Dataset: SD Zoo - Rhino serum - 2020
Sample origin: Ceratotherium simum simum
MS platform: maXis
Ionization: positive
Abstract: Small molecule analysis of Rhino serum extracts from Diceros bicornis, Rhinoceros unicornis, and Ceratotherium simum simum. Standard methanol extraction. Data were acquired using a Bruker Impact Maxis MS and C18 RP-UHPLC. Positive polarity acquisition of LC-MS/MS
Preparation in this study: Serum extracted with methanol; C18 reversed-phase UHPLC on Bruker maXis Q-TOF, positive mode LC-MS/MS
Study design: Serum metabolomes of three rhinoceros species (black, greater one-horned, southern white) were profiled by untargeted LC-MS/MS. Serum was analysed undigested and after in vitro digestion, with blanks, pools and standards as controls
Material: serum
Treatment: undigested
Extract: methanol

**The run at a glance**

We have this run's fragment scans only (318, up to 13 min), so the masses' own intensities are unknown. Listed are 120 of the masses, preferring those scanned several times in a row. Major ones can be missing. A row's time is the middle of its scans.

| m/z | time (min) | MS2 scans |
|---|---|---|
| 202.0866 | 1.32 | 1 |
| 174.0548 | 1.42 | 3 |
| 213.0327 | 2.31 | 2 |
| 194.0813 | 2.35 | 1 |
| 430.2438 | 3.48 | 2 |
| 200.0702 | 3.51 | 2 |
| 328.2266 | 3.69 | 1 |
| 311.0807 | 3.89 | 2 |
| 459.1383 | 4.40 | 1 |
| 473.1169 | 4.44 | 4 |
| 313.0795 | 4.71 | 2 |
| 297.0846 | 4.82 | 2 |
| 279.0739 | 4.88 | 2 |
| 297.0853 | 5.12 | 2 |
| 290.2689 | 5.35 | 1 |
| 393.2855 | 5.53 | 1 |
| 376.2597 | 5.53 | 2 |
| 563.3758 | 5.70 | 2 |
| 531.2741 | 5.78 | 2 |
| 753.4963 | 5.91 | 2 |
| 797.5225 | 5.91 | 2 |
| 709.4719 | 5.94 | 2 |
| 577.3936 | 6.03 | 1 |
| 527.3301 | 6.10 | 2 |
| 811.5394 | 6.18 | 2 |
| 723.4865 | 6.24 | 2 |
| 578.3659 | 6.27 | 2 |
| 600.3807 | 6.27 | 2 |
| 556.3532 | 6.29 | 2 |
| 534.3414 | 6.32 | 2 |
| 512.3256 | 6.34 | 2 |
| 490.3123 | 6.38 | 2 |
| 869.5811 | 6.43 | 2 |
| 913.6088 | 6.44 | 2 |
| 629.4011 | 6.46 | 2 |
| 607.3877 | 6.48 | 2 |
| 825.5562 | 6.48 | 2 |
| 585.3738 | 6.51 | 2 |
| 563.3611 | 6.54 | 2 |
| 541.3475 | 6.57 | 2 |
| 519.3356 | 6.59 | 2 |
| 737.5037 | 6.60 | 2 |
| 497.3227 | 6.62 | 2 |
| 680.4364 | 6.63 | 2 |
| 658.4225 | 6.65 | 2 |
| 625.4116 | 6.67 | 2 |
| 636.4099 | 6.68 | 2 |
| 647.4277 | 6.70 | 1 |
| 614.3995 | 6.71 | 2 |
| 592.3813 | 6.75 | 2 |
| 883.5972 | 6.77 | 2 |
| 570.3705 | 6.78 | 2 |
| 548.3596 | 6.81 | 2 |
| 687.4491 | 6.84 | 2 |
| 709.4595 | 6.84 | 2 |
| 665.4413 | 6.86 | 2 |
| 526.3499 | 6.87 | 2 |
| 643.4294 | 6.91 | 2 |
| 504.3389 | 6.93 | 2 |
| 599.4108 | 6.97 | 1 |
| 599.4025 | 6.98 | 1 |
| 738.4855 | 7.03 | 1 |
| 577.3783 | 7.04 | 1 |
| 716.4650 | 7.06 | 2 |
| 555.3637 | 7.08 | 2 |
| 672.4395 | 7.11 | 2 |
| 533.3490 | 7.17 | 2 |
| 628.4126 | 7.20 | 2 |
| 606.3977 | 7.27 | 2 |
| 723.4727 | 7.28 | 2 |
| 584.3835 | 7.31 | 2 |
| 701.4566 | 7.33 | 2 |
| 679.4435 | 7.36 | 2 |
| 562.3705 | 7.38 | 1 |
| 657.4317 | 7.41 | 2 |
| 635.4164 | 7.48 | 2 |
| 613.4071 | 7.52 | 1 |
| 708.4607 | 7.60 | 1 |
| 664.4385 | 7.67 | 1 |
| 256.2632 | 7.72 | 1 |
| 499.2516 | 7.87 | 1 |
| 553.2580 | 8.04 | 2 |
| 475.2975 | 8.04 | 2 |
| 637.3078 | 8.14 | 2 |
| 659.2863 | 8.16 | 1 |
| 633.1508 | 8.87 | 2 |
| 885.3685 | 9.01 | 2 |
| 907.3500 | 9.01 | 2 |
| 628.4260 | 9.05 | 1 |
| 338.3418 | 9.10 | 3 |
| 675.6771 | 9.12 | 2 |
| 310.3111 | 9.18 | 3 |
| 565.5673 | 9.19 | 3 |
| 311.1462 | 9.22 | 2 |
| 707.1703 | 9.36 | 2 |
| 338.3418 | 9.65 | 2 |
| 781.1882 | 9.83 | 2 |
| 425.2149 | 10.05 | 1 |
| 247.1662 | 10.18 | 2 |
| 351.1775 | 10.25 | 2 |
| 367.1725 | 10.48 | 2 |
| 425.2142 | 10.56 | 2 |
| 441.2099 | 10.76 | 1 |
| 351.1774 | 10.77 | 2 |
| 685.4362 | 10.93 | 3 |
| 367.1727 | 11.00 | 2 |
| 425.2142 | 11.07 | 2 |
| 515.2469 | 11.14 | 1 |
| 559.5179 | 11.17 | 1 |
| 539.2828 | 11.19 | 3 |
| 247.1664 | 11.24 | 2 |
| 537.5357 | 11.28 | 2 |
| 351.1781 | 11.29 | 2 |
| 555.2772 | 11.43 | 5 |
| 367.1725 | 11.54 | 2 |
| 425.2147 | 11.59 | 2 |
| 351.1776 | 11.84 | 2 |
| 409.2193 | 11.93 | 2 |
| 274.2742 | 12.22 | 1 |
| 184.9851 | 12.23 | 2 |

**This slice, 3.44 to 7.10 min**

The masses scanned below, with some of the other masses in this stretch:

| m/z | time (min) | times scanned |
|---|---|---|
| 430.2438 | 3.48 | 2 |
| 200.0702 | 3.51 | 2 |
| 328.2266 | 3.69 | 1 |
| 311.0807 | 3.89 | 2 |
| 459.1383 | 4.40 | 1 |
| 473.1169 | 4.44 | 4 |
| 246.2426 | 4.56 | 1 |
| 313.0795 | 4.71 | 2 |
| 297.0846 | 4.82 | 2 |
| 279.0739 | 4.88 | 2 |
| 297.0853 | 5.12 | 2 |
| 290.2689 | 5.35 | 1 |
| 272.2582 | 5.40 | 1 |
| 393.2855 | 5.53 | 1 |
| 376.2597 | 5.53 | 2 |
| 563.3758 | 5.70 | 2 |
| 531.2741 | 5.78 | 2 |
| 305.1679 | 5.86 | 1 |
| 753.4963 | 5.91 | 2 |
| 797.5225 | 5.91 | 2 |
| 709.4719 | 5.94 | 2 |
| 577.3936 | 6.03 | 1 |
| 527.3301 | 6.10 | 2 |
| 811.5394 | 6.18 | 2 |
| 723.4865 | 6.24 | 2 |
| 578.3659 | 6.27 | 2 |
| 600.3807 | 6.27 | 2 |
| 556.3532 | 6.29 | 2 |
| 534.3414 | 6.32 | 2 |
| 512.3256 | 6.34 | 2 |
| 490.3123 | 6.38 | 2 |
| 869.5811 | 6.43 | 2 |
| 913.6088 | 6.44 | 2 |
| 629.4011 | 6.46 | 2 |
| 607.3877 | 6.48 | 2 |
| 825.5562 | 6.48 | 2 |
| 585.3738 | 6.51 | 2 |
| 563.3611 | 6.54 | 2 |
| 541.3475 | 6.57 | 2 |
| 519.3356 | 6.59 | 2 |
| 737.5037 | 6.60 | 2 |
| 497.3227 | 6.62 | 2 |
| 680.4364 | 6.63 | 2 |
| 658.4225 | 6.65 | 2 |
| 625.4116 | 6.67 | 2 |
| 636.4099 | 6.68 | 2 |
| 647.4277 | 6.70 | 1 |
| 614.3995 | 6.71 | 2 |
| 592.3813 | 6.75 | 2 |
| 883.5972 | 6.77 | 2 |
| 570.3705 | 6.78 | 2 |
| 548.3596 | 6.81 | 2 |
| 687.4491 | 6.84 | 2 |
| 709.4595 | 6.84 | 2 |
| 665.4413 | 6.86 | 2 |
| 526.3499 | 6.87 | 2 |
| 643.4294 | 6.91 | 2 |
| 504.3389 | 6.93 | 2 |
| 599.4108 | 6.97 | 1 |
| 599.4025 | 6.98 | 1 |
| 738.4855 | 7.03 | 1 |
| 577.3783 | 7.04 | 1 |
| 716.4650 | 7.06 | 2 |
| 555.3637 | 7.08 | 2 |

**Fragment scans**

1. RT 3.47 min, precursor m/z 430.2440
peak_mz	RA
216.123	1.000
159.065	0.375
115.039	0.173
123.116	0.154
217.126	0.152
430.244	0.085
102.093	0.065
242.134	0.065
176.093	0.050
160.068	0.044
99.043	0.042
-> Likely COC(=O)CCC(=O)OCCN1C(C)(C)CC(OC(=O)CCC(=O)OC)CC1(C)C (C21H35NO8, [M+H]+).
Possible structures for C21H35NO8 [M+H]+ (probability): COC(=O)CCC(=O)OCCN1C(C)(C)CC(OC(=O)CCC(=O)OC)CC1(C)C (0.78) | not listed (0.22)

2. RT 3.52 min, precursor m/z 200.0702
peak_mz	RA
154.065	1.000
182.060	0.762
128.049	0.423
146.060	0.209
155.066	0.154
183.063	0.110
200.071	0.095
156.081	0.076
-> Precursor loses H2O to 182.060, CH2O2 to 154.065. Likely 3-quinolin-2-ylprop-2-enoic acid, O=C(O)C=Cc1ccc2ccccc2n1 (C12H9NO2, [M+H]+).
Possible structures for C12H9NO2 [M+H]+ (probability): 3-quinolin-2-ylprop-2-enoic acid, O=C(O)C=Cc1ccc2ccccc2n1 (0.74) | not listed (0.26)

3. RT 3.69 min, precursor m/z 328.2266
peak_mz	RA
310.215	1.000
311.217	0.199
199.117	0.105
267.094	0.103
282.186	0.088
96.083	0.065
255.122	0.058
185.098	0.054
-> Precursor loses H2O to 310.215. Candidate ion formulas, none certain: C21H30NO2+ 0.91. Top candidate: [M+H]+ of C21H29NO2. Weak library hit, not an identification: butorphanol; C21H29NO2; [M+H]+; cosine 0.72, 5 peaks.

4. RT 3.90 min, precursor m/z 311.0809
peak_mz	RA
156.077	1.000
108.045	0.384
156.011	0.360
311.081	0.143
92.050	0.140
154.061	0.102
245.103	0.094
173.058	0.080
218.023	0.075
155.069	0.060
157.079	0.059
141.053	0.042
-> Likely Sulfadimethoxine, COc1cc(NS(=O)(=O)c2ccc(N)cc2)nc(OC)n1 (C12H14N4O4S, [M+H]+). Likely class: Benzene and substituted derivatives.
Possible structures for C12H14N4O4S [M+H]+ (probability): Sulfadimethoxine, COc1cc(NS(=O)(=O)c2ccc(N)cc2)nc(OC)n1 (0.79) | sulphamoprine, COc1cc(OC)nc(NS(=O)(=O)c2ccc(N)cc2)n1 (0.09) | Sulfadoxine, COc1ncnc(NS(=O)(=O)c2ccc(N)cc2)c1OC (0.05) | not listed (0.07)

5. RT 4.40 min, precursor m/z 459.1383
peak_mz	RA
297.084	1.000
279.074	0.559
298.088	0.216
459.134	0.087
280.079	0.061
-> Precursor loses C6H10O5 to 297.084, C6H12O6 to 279.074. Candidate ion formulas, none certain: C20H24N2NaO9+ 0.13. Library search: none.

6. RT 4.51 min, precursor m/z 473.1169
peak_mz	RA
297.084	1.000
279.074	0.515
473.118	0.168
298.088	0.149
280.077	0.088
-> Precursor loses C6H8O6 to 297.084. C20H20F3N2O8+; most likely C20H19F3N2O8 as [M+H]+. No structure assigned.

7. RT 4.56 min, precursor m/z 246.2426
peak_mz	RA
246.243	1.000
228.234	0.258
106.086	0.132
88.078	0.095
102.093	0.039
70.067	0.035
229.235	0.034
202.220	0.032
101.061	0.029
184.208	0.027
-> Ion formula C14H32NO2+; adduct and structure open. This scan alone may not settle the call.

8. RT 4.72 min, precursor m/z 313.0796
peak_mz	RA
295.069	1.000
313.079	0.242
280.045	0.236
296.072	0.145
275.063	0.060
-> Precursor loses H2O to 295.069. Likely 5-Hydroxyflunixin, Cc1c(Nc2ncc(O)cc2C(=O)O)cccc1C(F)(F)F (C14H11F3N2O3, [M+H]+). Likely class: Benzene and substituted derivatives.
Possible structures for C14H11F3N2O3 [M+H]+ (probability): 5-Hydroxyflunixin, Cc1c(Nc2ncc(O)cc2C(=O)O)cccc1C(F)(F)F (0.90) | not listed (0.10)

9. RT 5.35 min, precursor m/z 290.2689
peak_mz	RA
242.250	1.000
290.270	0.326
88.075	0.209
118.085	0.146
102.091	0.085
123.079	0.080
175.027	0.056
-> Ion formula probably C16H36NO3+.

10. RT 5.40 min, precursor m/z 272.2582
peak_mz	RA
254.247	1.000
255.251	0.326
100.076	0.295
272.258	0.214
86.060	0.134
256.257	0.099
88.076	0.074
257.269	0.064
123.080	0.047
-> Precursor loses H2O to 254.247. C16H34NO2+; most likely C16H33NO2 as [M+H]+. No structure assigned.
Possible structures for C16H33NO2 [M+H]+ (probability): CCCCCCCCCCCCN1CCOC(O)C1 (in silico) (0.11) | not listed (0.89)

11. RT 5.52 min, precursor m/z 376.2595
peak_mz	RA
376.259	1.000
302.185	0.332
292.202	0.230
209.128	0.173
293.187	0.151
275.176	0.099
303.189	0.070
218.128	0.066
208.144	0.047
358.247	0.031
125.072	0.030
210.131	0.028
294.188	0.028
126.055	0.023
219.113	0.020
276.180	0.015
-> Likely CC(C)(C)C(=O)Nc1cc(NC(=O)C(C)(C)C)cc(NC(=O)C(C)(C)C)c1 (C21H33N3O3, [M+H]+).
Possible structures for C21H33N3O3 [M+H]+ (probability): CC(C)(C)C(=O)Nc1cc(NC(=O)C(C)(C)C)cc(NC(=O)C(C)(C)C)c1 (0.71) | not listed (0.29)

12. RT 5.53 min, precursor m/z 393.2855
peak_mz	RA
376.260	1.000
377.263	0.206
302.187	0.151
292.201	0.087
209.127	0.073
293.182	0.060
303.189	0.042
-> Elutes with scan 11, and together they fit one molecule, C21H33N3O3, as [M+H]+ there and [M+NH4]+ here. Precursor loses NH3 to 376.260. [M+NH4]+ of C21H33N3O3; best candidate, uncertain: CC(C)(C)C(=O)Nc1cc(NC(=O)C(C)(C)C)cc(NC(=O)C(C)(C)C)c1.
Possible structures for C21H33N3O3 [M+NH4]+ (probability): CC(C)(C)C(=O)Nc1cc(NC(=O)C(C)(C)C)cc(NC(=O)C(C)(C)C)c1 (0.67) | N-[3,5-bis(2-methylbutanoylamino)phenyl]-2-methylbutanamide, CCC(C)C(=O)Nc1cc(NC(=O)C(C)CC)cc(NC(=O)C(C)CC)c1 (0.05) | not listed (0.28)

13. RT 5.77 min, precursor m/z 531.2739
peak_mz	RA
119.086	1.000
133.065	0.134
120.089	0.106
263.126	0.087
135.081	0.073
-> Fragments with one fitting formula: 135.081 C9H11O+, 119.086 C9H11+. Candidate ion formulas, none certain: C25H43N2O8S+ 0.10. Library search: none.

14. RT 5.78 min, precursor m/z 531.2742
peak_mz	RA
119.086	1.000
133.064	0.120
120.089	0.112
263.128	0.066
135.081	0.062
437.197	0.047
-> Fragments with one fitting formula: 135.081 C9H11O+, 119.086 C9H11+. No formula scored well. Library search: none.

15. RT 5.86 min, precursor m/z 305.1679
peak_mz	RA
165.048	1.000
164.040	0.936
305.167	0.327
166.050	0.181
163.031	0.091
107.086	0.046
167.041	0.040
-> Candidate ion formulas, none certain: C17H25N2OS+ 0.45. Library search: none.

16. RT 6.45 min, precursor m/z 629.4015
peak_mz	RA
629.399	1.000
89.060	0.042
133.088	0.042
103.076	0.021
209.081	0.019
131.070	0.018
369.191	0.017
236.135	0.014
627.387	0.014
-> Ion formula probably C35H58NaO8+. This scan alone may not settle the call.

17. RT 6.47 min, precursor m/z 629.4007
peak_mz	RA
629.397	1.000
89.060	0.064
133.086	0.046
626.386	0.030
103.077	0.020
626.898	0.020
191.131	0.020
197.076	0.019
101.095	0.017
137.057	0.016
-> Ion formula probably C35H58NaO8+. This scan alone may not settle the call.

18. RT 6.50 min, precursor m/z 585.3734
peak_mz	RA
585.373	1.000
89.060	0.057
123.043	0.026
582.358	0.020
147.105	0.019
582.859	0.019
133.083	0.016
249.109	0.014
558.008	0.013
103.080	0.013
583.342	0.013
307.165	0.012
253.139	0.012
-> Ion formula probably C28H58O10P+. This scan alone may not settle the call.

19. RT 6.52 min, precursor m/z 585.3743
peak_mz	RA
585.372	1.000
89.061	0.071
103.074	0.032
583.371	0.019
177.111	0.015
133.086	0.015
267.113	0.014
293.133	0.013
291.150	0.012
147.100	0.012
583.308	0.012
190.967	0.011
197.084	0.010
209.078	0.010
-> [M+H]+ of C28H57O10P; a weak lead is CCCCCCCCCCCCCCCCCCOCC(COP(=O)(O)OC1C(O)CC(O)C(O)C1O)OC or something close to it. This scan alone may not settle the call.

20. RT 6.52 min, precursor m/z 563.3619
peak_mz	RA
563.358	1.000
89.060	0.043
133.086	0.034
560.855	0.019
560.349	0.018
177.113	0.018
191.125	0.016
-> Ion formula probably C32H51O8+. This scan alone may not settle the call.

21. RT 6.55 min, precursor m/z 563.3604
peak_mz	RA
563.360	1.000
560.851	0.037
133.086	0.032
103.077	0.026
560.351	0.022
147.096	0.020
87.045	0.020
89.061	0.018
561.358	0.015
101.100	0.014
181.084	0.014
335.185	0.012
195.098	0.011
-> Ion formula probably C32H51O8+. This scan alone may not settle the call.

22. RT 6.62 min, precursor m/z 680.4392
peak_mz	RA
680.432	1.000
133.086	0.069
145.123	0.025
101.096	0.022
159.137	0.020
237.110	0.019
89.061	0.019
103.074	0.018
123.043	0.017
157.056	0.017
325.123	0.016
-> Fragments with one fitting formula: 145.123 C8H17O2+, 89.061 C4H9O2+. Often a marker: 89.061 (polyethylene glycol unit); isomers are possible. No formula scored well. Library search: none.

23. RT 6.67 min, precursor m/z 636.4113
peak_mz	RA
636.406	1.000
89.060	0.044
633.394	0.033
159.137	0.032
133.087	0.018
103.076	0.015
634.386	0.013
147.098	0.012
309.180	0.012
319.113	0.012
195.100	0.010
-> Fragments with one fitting formula: 103.076 C5H11O2+, 89.060 C4H9O2+. Often a marker: 89.060 (polyethylene glycol unit); isomers are possible. No formula scored well. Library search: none.

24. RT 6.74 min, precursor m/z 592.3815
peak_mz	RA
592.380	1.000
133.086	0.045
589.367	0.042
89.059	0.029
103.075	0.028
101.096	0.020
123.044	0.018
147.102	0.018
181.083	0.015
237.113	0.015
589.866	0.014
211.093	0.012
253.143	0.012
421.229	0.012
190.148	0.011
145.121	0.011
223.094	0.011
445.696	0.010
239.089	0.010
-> Fragments with one fitting formula: 147.102 C7H15O3+, 89.059 C4H9O2+. Often a marker: 89.059 (polyethylene glycol unit); isomers are possible. No formula scored well. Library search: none.

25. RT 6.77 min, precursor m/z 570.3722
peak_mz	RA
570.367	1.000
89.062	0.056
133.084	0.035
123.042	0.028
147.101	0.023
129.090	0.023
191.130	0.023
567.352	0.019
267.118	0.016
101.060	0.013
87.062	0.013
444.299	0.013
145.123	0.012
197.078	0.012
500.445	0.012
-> Fragments with one fitting formula: 145.123 C8H17O2+, 101.060 C5H9O2+. No formula scored well. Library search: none.

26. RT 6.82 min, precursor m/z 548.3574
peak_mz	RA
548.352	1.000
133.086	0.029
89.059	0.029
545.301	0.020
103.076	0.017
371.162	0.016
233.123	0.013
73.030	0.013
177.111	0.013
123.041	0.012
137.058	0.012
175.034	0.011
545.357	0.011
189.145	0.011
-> Ion formula probably C24H55NO10P+. This scan alone may not settle the call.

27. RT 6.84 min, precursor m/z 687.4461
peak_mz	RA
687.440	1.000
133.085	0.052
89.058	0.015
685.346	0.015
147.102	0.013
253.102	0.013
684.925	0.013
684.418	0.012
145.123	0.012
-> Fragments with one fitting formula: 147.102 C7H15O3+, 145.123 C8H17O2+. No formula scored well. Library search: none.

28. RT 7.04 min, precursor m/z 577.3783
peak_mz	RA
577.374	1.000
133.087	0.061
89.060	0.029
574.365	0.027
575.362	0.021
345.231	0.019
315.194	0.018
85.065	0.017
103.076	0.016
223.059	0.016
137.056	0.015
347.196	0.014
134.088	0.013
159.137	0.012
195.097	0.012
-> Fragments with one fitting formula: 89.060 C4H9O2+, 85.065 C5H9O+. Often a marker: 89.060 (polyethylene glycol unit); isomers are possible. No formula scored well. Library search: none.

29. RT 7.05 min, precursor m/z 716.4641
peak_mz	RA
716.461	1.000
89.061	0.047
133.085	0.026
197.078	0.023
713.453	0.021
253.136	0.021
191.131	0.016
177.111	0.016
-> Ion formula probably C34H70NO12S+. This scan alone may not settle the call.

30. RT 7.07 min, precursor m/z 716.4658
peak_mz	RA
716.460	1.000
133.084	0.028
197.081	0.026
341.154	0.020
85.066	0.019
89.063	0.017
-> Ion formula probably C34H70NO12S+. This scan alone may not settle the call.

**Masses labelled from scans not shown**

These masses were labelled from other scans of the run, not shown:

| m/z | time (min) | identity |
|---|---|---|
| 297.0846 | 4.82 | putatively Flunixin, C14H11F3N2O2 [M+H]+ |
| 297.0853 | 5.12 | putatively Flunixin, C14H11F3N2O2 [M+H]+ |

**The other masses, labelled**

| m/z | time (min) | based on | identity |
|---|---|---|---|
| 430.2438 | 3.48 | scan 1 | likely COC(=O)CCC(=O)OCCN1C(C)(C)CC(OC(=O)CCC(=O)OC)CC1(C)C, C21H35NO8 [M+H]+, usually a lab contaminant |
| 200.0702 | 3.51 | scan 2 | likely 3-quinolin-2-ylprop-2-enoic acid, C12H9NO2 [M+H]+ |
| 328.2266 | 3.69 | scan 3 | not assigned |
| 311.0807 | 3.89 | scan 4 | likely Sulfadimethoxine, C12H14N4O4S [M+H]+, often an added standard |
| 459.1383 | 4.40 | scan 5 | not assigned |
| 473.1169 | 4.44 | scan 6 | probably C20H19F3N2O8 [M+H]+ |
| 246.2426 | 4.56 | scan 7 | probably C14H32NO2+ |
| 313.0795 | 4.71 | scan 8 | likely 5-Hydroxyflunixin, C14H11F3N2O3 [M+H]+ |
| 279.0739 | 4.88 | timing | probably [M+H-H2O]+ of the molecule that gives 297.0846 (putatively Flunixin) |
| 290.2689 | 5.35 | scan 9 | tentatively C16H36NO3+ |
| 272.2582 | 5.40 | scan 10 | probably C16H33NO2 [M+H]+ |
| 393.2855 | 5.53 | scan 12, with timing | probably [M+NH4]+ of the molecule that gives 376.2597 (C21H33N3O3), usually a lab contaminant |
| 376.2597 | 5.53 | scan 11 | likely CC(C)(C)C(=O)Nc1cc(NC(=O)C(C)(C)C)cc(NC(=O)C(C)(C)C)c1, C21H33N3O3 [M+H]+, usually a lab contaminant |
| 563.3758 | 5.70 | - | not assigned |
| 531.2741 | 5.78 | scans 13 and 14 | not assigned |
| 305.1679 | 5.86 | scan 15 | not assigned |
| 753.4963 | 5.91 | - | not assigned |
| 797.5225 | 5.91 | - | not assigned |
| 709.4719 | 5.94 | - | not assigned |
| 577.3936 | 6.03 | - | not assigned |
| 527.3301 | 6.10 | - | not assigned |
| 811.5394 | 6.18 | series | probably a PEG-type polymer or detergent, one of a series with steps of C2H4O |
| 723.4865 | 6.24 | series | probably a PEG-type polymer or detergent, one of a series with steps of C2H4O |
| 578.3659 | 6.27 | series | probably a PEG-type polymer or detergent, one of a series with steps of C2H4O |
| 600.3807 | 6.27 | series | probably a PEG-type polymer or detergent, one of a series with steps of C2H4O |
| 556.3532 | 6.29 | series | probably a PEG-type polymer or detergent, one of a series with steps of C2H4O |
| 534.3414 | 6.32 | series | probably a PEG-type polymer or detergent, one of a series with steps of C2H4O |
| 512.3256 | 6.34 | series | probably a PEG-type polymer or detergent, one of a series with steps of C2H4O |
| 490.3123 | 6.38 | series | probably a PEG-type polymer or detergent, one of a series with steps of C2H4O |
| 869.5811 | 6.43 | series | probably a PEG-type polymer or detergent, one of a series with steps of C2H4O |
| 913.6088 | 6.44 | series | probably a PEG-type polymer or detergent, one of a series with steps of C2H4O |
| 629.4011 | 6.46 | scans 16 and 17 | tentatively C35H58NaO8+, in a PEG-type series, so probably a contaminant |
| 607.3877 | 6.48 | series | probably a PEG-type polymer or detergent, one of a series with steps of C2H4O |
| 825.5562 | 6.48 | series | probably a PEG-type polymer or detergent, one of a series with steps of C2H4O |
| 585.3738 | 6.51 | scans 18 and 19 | tentatively CCCCCCCCCCCCCCCCCCOCC(COP(=O)(O)OC1C(O)CC(O)C(O)C1O)OC or an isomer, C28H57O10P [M+H]+, though it lies in a PEG-type series |
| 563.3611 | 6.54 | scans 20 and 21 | tentatively C32H51O8+, in a PEG-type series, so probably a contaminant |
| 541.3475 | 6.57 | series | probably a PEG-type polymer or detergent, one of a series with steps of C2H4O |
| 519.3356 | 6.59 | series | probably a PEG-type polymer or detergent, one of a series with steps of C2H4O |
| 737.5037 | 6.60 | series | probably a PEG-type polymer or detergent, one of a series with steps of C2H4O |
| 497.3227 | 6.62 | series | probably a PEG-type polymer or detergent, one of a series with steps of C2H4O |
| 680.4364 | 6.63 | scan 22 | not assigned |
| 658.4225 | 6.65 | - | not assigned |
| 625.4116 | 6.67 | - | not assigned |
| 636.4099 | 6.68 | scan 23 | not assigned |
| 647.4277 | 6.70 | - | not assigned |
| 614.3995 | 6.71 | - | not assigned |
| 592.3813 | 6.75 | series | probably a PEG-type polymer or detergent, one of a series with steps of C2H4O |
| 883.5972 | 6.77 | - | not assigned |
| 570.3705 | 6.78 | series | probably a PEG-type polymer or detergent, one of a series with steps of C2H4O |
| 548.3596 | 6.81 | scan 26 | tentatively C24H55NO10P+, in a PEG-type series, so probably a contaminant |
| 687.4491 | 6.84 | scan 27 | not assigned |
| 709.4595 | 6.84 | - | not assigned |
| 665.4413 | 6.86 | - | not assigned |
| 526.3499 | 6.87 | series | probably a PEG-type polymer or detergent, one of a series with steps of C2H4O |
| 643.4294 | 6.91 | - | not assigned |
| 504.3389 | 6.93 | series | probably a PEG-type polymer or detergent, one of a series with steps of C2H4O |
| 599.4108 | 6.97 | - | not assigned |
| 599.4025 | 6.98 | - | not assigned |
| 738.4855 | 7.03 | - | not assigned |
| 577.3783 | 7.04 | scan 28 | not assigned |
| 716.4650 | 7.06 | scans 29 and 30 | tentatively C34H70NO12S+, in a PEG-type series, so probably a contaminant |
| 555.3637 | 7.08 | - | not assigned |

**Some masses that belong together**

- At 4.82 min, 2 masses probably come from one molecule, putatively Flunixin (C14H11F3N2O2): 297.0846 [M+H]+ and 279.0739 [M+H-H2O]+.
- At 5.53 min, 2 masses probably come from one molecule, likely CC(C)(C)C(=O)Nc1cc(NC(=O)C(C)(C)C)cc(NC(=O)C(C)(C)C)c1 (C21H33N3O3), usually a lab contaminant: 376.2597 [M+H]+ and 393.2855 [M+NH4]+.